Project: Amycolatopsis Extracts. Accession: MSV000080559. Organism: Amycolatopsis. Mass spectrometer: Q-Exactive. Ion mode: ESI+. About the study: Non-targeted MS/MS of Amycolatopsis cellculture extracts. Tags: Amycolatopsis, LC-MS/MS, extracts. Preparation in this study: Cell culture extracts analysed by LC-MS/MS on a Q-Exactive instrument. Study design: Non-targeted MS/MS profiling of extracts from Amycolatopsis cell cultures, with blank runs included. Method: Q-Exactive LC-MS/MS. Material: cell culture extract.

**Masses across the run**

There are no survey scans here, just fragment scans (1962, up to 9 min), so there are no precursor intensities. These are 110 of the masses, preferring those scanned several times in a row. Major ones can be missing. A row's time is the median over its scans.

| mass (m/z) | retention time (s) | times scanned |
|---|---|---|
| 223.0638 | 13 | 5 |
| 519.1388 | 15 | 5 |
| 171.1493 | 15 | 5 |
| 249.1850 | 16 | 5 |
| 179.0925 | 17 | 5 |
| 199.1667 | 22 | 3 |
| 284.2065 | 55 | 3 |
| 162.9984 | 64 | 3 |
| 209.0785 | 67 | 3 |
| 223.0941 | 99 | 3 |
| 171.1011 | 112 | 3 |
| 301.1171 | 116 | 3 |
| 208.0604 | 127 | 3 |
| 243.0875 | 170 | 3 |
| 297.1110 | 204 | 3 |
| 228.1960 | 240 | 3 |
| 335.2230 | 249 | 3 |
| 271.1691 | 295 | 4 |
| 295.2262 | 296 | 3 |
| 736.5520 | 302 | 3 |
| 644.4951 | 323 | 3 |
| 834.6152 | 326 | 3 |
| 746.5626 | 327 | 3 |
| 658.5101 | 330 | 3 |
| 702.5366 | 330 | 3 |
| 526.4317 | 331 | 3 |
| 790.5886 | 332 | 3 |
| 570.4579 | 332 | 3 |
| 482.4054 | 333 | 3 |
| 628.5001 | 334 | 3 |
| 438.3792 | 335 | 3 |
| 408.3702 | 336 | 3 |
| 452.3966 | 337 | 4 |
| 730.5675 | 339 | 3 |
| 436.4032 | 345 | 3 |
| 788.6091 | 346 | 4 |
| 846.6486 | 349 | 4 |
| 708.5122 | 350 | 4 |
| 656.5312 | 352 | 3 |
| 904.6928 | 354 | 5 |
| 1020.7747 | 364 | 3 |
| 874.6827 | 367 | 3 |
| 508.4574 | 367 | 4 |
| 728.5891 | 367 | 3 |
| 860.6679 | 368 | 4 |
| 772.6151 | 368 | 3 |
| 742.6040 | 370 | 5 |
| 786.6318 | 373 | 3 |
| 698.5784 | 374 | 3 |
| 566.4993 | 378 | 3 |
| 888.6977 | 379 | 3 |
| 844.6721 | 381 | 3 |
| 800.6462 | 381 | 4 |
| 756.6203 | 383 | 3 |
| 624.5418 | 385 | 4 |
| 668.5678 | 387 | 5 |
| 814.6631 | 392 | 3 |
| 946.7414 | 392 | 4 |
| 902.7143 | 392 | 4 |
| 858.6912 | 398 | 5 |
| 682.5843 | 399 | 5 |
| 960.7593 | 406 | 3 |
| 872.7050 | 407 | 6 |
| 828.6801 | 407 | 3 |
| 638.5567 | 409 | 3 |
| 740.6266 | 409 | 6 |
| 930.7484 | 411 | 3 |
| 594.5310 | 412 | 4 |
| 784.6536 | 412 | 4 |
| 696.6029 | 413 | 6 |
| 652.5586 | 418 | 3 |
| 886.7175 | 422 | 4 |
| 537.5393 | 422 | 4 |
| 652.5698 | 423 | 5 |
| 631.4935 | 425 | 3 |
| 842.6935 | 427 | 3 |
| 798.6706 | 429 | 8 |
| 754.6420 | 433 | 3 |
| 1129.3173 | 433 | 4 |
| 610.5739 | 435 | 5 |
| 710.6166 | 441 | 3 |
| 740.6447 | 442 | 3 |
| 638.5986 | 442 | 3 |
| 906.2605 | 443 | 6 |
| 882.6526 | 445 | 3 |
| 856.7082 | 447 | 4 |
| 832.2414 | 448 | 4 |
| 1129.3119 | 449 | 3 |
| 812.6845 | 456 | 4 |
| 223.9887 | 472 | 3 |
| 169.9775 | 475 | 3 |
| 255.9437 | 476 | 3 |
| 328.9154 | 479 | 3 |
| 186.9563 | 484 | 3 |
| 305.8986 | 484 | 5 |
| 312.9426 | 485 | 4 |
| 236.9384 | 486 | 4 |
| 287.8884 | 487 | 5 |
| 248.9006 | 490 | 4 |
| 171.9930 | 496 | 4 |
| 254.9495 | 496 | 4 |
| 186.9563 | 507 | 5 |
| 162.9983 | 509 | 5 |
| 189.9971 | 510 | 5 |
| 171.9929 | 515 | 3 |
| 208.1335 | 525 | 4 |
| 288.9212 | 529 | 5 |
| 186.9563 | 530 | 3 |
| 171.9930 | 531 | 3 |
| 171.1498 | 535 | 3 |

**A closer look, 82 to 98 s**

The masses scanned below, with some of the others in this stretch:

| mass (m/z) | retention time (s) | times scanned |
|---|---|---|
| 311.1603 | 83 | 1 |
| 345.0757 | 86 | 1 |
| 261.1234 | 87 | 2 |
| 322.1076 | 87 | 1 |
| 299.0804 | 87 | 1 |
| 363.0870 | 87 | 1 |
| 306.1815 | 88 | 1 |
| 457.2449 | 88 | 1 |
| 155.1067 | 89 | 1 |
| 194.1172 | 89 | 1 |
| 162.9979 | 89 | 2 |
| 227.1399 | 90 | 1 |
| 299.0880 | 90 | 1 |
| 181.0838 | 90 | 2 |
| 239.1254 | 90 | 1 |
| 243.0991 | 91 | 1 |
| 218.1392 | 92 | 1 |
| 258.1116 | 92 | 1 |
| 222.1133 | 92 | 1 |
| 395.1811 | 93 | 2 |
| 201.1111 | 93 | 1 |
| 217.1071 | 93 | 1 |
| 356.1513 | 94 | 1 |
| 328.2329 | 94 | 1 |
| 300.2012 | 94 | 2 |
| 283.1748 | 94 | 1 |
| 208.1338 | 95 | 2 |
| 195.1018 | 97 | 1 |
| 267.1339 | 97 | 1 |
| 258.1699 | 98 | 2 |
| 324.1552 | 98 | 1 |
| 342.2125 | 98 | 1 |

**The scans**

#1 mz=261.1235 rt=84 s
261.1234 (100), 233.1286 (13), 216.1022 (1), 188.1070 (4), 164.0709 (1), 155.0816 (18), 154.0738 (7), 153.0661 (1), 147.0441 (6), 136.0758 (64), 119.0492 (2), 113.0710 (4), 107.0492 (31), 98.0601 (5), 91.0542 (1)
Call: Level 3: C14H16N2O3 | [M+H]+ | cyclo(tyrosyl-prolyl) or isomer | O=C1C(Cc2ccc(O)cc2)N=C(O)C2CCCN12. Class: Organic acids and derivatives > Carboxylic acids and derivatives.
Peaks:
  261.1234 C14H17N2O3+ (precursor)
  233.1286 C13H17N2O2+ (CO lost)
  188.1070 C12H14NO+ (C2H3NO2 lost)
  155.0816 C7H11N2O2+ (C7H6O lost)
  154.0738 C7H10N2O2+•
  147.0441 C9H7O2+ (C5H10N2O lost)
  136.0758 C8H10NO+ (C6H7NO2 lost)
  119.0492 C8H7O+ (C6H10N2O2 lost)
  113.0710 C5H9N2O+ (C9H8O2 lost)
  107.0492 C7H7O+ (C7H10N2O2 lost)
  98.0601 C5H8NO+ (C9H9NO2 lost)

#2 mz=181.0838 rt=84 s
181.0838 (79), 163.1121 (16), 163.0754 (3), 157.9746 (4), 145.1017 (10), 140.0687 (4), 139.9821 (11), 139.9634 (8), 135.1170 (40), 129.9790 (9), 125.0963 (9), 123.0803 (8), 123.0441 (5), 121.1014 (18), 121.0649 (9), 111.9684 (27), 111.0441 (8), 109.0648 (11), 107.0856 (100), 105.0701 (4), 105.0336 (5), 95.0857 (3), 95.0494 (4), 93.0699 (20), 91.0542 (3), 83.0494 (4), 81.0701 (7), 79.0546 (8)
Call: Best ion formula, uncertain: C8H14NaO3+. The call may need more than this one scan. (p = 0.72).
Peaks:
  181.0838 C8H14NaO3+ (precursor)
  123.0803 C8H11O+
  121.0649 C8H9O+
  111.0441 C6H7O2+
  109.0648 C7H9O+
  107.0856 C8H11+
  105.0701 C8H9+
  93.0699 C7H9+
  83.0494 C5H7O+ (C3H7NaO2 lost)
  81.0701 C6H9+ (C2H5NaO3 lost)
  79.0546 C6H7+

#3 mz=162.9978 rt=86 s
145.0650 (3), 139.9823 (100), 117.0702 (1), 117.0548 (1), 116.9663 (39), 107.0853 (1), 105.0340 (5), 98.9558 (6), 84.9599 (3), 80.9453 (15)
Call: Likely inorganic or metal-containing ion. (p = 0.80)

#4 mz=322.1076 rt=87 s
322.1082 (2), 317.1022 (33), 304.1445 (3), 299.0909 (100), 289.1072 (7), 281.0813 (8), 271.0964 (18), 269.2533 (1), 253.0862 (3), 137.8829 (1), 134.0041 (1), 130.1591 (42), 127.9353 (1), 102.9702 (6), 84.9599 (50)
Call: Likely calcium adduct ion: CaC13H20N3O4+. (p = 0.53)

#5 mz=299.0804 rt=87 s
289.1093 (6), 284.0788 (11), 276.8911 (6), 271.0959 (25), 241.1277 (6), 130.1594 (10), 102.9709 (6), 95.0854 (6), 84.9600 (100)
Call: Appears at about the same time as scan 1, and together they fit one molecule, C14H16N2O3, as [M+H]+ there and [M+K]+ here. That would make the ion C14H16KN2O3+.

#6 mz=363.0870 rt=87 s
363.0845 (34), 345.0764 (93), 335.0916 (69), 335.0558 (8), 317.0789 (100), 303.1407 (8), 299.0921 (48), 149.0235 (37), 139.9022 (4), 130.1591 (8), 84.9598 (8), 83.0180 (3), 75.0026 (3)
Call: Ion formula C21H15O6+; adduct and structure open. (p = 0.98).
Peaks:
  363.0845 C21H15O6+ (precursor)
  345.0764 C21H13O5+ (H2O lost)
  335.0916 C20H15O5+ (CO lost)
  335.0558 C19H11O6+ (C2H4 lost)
  149.0235 C8H5O3+

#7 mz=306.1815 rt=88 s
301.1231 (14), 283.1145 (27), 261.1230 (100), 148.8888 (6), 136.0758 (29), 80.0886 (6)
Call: Best ion formula, uncertain: C16H24N3O3+. (p = 0.54).
Peaks:
  261.1230 C14H17N2O3+ (C2H7N lost)
  136.0758 C8H10NO+ (C8H14N2O2 lost)

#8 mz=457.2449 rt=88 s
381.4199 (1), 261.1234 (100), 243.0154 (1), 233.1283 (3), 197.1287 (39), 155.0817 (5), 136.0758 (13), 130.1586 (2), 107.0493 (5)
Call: Tentatively Mabetailiamide, CC(C)C1NC(=O)C2CCCN2C(=O)C(Cc2ccc(O)cc2)NC(=O)C2CCCN2C1=O or a related isomer (C24H32N4O5, [M+H]+). (p = 0.59). Likely class: Carboxylic acids and derivatives.
Peaks:
  261.1234 C14H17N2O3+ (C10H16N2O2 lost)
  197.1287 C10H17N2O2+
  155.0817 C7H11N2O2+
  136.0758 C8H10NO+
  107.0493 C7H7O+

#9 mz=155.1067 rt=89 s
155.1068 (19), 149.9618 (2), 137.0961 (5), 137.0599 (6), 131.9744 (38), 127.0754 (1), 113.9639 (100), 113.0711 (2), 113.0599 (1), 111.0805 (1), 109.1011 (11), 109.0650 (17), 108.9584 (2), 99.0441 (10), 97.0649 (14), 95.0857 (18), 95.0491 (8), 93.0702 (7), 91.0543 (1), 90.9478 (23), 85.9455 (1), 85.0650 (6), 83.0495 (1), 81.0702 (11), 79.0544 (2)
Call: Best ion formula, uncertain: C9H15O2+. Some main peaks are unassigned, so the spectrum may be mixed.

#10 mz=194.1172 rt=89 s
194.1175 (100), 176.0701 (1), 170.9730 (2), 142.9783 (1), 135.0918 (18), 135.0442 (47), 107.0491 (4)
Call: Ion formula C11H16NO2+; adduct and structure open. (p = 1.00).
Peaks:
  194.1175 C11H16NO2+ (precursor)
  135.0442 C8H7O2+ (C3H9N lost)
  107.0491 C7H7O+ (C4H9NO lost)

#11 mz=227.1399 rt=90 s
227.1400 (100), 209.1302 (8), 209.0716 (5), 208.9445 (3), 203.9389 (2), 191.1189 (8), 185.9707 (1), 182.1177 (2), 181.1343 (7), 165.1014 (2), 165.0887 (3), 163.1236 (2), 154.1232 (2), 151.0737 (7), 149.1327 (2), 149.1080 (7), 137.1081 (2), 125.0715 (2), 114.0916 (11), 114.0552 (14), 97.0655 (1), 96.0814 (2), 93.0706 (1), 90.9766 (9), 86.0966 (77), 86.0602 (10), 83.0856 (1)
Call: Ion C11H19N2O3+, likely [M+H]+ of C11H18N2O3; structure open. (p = 0.95).
Peaks:
  227.1400 C11H19N2O3+ (precursor)
  191.1189 C11H15N2O+ (2 H2O lost)
  181.1343 C10H17N2O+ (CH2O2 lost)
  149.1080 C9H13N2+ (C2H6O3 lost)
  114.0916 C6H12NO+ (C5H7NO2 lost)
  114.0552 C5H8NO2+ (C6H11NO lost)
  86.0966 C5H12N+ (C6H7NO3 lost)
  86.0602 C4H8NO+ (C7H11NO2 lost)
Candidates for C11H18N2O3 [M+H]+, with the chance of each:
  CC(C)CC1NC(=O)C2C(O)CCN2C1=O, p=7%
  cyclo(L-Leu-L-4-Hyp), CC(C)CC1NC(=O)C2CC(O)CN2C1=O, p=6%
  CC(C)CC1N=C(O)C2CCC(O)N2C1=O, p=4%
  none of these, p=83%

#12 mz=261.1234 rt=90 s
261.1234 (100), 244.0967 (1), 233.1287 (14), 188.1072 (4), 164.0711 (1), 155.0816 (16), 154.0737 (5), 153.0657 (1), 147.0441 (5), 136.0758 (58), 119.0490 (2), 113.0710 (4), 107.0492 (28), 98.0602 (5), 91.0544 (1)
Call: Formula C14H16N2O3, ion [M+H]+. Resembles cyclo(tyrosyl-prolyl) (O=C1C(Cc2ccc(O)cc2)N=C(O)C2CCCN12) but not peak for peak; possibly an isomer. Compound class: Organic acids and derivatives > Carboxylic acids and derivatives.
Peaks:
  261.1234 C14H17N2O3+ (precursor)
  233.1287 C13H17N2O2+ (CO lost)
  188.1072 C12H14NO+ (C2H3NO2 lost)
  155.0816 C7H11N2O2+ (C7H6O lost)
  147.0441 C9H7O2+ (C5H10N2O lost)
  136.0758 C8H10NO+ (C6H7NO2 lost)
  119.0490 C8H7O+ (C6H10N2O2 lost)
  113.0710 C5H9N2O+ (C9H8O2 lost)
  107.0492 C7H7O+ (C7H10N2O2 lost)
  98.0602 C5H8NO+ (C9H9NO2 lost)

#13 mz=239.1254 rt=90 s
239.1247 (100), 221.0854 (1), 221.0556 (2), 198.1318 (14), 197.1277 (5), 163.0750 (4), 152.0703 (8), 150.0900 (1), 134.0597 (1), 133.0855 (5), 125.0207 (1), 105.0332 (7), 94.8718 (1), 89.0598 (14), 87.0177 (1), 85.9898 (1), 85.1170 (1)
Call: Best ion formula, uncertain: C11H20NaO4+. This ion alone may not settle the call.

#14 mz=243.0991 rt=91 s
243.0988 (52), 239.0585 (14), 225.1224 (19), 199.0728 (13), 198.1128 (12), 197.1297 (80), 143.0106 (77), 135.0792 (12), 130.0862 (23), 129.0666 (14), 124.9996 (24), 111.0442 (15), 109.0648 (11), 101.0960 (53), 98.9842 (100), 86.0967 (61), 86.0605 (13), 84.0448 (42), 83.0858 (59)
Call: Fragments with one fitting formula: 86.0967 C5H12N+, 86.0605 C4H8NO+, 84.0448 C4H6NO+, 83.0858 C6H11+. Possible markers: 86.0967 (leucine or isoleucine immonium), 84.0448 (glutamate or glutamine fragment).

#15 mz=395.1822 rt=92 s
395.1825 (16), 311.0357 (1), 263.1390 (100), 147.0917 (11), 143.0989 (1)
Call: Best ion formula, uncertain: C19H27N2O7+. (p = 0.81).
Peaks:
  395.1825 C19H27N2O7+ (precursor)
  263.1390 C14H19N2O3+ (C5H8O4 lost)
  147.0917 C9H11N2+

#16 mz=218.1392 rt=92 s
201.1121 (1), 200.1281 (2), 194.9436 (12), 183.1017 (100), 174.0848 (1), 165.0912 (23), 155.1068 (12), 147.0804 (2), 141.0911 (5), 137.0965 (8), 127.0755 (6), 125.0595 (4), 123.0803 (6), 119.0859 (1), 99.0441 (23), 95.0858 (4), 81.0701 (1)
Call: Ion formula C10H20NO4+; adduct and structure open. (p = 1.00).
Peaks:
  183.1017 C10H15O3+ (H2O + NH3 lost)
  165.0912 C10H13O2+ (2 H2O + NH3 lost)
  155.1068 C9H15O2+ (CH5NO2 lost)
  141.0911 C8H13O2+ (C2H7NO2 lost)
  137.0965 C9H13O+
  127.0755 C7H11O2+ (C3H9NO2 lost)
  123.0803 C8H11O+
  99.0441 C5H7O2+ (C5H13NO2 lost)

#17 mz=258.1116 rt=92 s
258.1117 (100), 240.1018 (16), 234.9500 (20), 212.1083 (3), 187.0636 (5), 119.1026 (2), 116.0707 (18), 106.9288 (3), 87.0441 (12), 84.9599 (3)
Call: Mass differences fit H2O to 240.1018. Fragments with one fitting formula: 116.0707 C5H10NO2+, 87.0441 C4H7O2+.

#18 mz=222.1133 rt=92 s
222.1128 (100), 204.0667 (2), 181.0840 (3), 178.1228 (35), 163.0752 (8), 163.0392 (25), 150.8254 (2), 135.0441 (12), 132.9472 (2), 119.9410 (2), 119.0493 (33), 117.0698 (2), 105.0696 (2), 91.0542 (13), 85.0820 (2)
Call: Ion formula C12H16NO3+; adduct and structure open. (p = 1.00).
Peaks:
  222.1128 C12H16NO3+ (precursor)
  178.1228 C11H16NO+ (CO2 lost)
  163.0752 C10H11O2+ (C2H5NO lost)
  163.0392 C9H7O3+ (C3H9N lost)
  135.0441 C8H7O2+ (C4H9NO lost)
  119.0493 C8H7O+ (C4H9NO2 lost)
  117.0698 C9H9+ (C3H7NO3 lost)
  105.0696 C8H9+ (C4H7NO3 lost)
  91.0542 C7H7+ (C5H9NO3 lost)

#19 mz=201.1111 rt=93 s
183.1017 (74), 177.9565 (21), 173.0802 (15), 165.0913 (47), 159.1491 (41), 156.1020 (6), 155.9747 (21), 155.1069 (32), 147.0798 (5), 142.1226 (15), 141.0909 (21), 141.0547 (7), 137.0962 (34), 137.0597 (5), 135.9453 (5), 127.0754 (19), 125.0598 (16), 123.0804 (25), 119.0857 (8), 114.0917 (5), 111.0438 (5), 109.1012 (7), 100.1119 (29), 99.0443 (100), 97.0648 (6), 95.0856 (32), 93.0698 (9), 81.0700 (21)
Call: Best ion formula, uncertain: C10H17O4+. This ion alone may not settle the call. (p = 0.62).
Peaks:
  183.1017 C10H15O3+ (H2O lost)
  173.0802 C8H13O4+ (C2H4 lost)
  165.0913 C10H13O2+ (2 H2O lost)
  155.1069 C9H15O2+ (CH2O2 lost)
  147.0798 C10H11O+ (3 H2O lost)
  141.0909 C8H13O2+ (C2H4O2 lost)
  141.0547 C7H9O3+ (C3H8O lost)
  137.0962 C9H13O+ (CH2O2 + H2O lost)
  137.0597 C8H9O2+
  127.0754 C7H11O2+ (C3H6O2 lost)
  125.0598 C7H9O2+ (C3H8O2 lost)
  123.0804 C8H11O+ (C2H6O3 lost)
  119.0857 C9H11+
  111.0438 C6H7O2+ (C4H10O2 lost)
  109.1012 C8H13+ (C2H4O4 lost)
  99.0443 C5H7O2+ (C5H10O2 lost)
  97.0648 C6H9O+ (C4H8O3 lost)
  95.0856 C7H11+ (C3H6O4 lost)
  93.0698 C7H9+ (C3H8O4 lost)
  81.0700 C6H9+ (C4H8O4 lost)

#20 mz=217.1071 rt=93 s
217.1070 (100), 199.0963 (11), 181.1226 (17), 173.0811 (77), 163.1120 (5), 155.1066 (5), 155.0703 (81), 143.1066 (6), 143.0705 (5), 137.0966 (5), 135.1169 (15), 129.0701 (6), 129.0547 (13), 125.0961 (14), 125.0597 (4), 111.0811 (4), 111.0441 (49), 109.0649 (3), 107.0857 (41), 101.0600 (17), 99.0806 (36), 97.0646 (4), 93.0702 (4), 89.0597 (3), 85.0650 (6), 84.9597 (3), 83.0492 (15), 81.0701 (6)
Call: Best ion formula, uncertain: C10H17O5+. (p = 0.68).
Peaks:
  217.1070 C10H17O5+ (precursor)
  199.0963 C10H15O4+ (H2O lost)
  173.0811 C8H13O4+ (C2H4O lost)
  155.1066 C9H15O2+ (CH2O3 lost)
  155.0703 C8H11O3+ (C2H6O2 lost)
  143.1066 C8H15O2+ (C2H2O3 lost)
  143.0705 C7H11O3+ (C3H6O2 lost)
  137.0966 C9H13O+ (CH4O4 lost)
  129.0547 C6H9O3+ (C4H8O2 lost)
  125.0961 C8H13O+ (C2H4O4 lost)
  125.0597 C7H9O2+ (C3H8O3 lost)
  111.0811 C7H11O+ (C3H6O4 lost)
  111.0441 C6H7O2+ (C4H10O3 lost)
  107.0857 C8H11+ (C2H6O5 lost)
  101.0600 C5H9O2+ (C5H8O3 lost)
  99.0806 C6H11O+ (C4H6O4 lost)
  97.0646 C6H9O+ (C4H8O4 lost)
  93.0702 C7H9+ (C3H8O5 lost)
  85.0650 C5H9O+ (C5H8O4 lost)
  83.0492 C5H7O+ (C5H10O4 lost)
  81.0701 C6H9+ (C4H8O5 lost)

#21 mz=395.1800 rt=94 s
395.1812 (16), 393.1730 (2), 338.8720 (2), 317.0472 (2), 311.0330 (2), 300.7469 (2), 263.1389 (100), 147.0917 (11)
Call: Best ion formula, uncertain: C19H27N2O7+. (p = 0.81).
Peaks:
  395.1812 C19H27N2O7+ (precursor)
  263.1389 C14H19N2O3+ (C5H8O4 lost)
  147.0917 C9H11N2+

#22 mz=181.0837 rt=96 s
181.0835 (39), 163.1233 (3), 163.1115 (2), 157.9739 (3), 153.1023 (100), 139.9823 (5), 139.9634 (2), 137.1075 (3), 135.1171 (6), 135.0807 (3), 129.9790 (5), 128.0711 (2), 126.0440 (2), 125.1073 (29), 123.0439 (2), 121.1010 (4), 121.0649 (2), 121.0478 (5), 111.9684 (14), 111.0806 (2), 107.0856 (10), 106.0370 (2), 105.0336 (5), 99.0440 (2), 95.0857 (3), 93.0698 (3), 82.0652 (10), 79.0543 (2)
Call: Best ion formula, uncertain: C8H14NaO3+. The call may need more than this one scan. Some main peaks are unassigned, so the spectrum may be mixed.

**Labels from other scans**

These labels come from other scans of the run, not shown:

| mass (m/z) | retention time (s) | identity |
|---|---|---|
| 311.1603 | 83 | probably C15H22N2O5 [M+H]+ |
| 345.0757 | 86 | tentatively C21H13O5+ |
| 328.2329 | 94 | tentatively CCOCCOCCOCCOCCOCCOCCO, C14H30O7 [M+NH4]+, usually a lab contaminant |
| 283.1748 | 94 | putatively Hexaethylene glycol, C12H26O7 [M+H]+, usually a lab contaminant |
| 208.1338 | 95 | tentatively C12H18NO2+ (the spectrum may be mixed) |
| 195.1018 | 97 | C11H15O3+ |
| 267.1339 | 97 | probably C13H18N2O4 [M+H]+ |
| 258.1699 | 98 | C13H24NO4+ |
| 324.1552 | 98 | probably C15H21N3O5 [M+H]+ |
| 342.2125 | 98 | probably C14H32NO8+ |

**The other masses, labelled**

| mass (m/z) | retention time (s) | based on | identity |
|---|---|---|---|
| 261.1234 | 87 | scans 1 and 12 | tentatively cyclo(tyrosyl-prolyl) or an isomer, C14H16N2O3 [M+H]+ |
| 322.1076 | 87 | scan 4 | probably a calcium adduct ion |
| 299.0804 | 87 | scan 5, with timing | probably [M+K]+ of the molecule that gives 261.1234 (tentatively cyclo(tyrosyl-prolyl) or an isomer) |
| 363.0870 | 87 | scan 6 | C21H15O6+ |
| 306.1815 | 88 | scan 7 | tentatively C16H24N3O3+ |
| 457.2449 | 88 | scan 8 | tentatively Mabetailiamide or an isomer, C24H32N4O5 [M+H]+ |
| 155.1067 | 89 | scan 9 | tentatively C9H15O2+ (the spectrum may be mixed) |
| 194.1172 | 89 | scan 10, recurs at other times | C11H16NO2+ (perhaps background, or a peak's tail) |
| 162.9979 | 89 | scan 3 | probably an inorganic or metal-containing ion |
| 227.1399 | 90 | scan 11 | probably C11H18N2O3 [M+H]+ |
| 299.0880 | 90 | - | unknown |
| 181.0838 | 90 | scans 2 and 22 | tentatively C8H14NaO3+ |
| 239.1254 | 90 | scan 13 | tentatively C11H20NaO4+ |
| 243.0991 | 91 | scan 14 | unknown |
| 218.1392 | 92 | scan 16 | C10H20NO4+ |
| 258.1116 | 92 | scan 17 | unknown |
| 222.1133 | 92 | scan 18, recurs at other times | C12H16NO3+ (perhaps background, or a peak's tail) |
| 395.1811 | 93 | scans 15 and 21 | tentatively C19H27N2O7+ |
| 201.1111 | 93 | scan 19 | tentatively C10H17O4+ |
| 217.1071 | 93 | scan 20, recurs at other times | tentatively C10H17O5+ (perhaps background, or a peak's tail) |
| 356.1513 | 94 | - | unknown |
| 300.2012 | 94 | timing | probably [M+NH4]+ of the molecule that gives 283.1748 (putatively Hexaethylene glycol), usually a lab contaminant |

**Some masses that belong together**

- At 87 s, 2 masses probably come from one molecule, tentatively cyclo(tyrosyl-prolyl) or an isomer (C14H16N2O3): 261.1234 [M+H]+ and 299.0804 [M+K]+.
- At 94 s, 2 masses probably come from one molecule, putatively Hexaethylene glycol (C12H26O7), usually a lab contaminant: 283.1748 [M+H]+ and 300.2012 [M+NH4]+.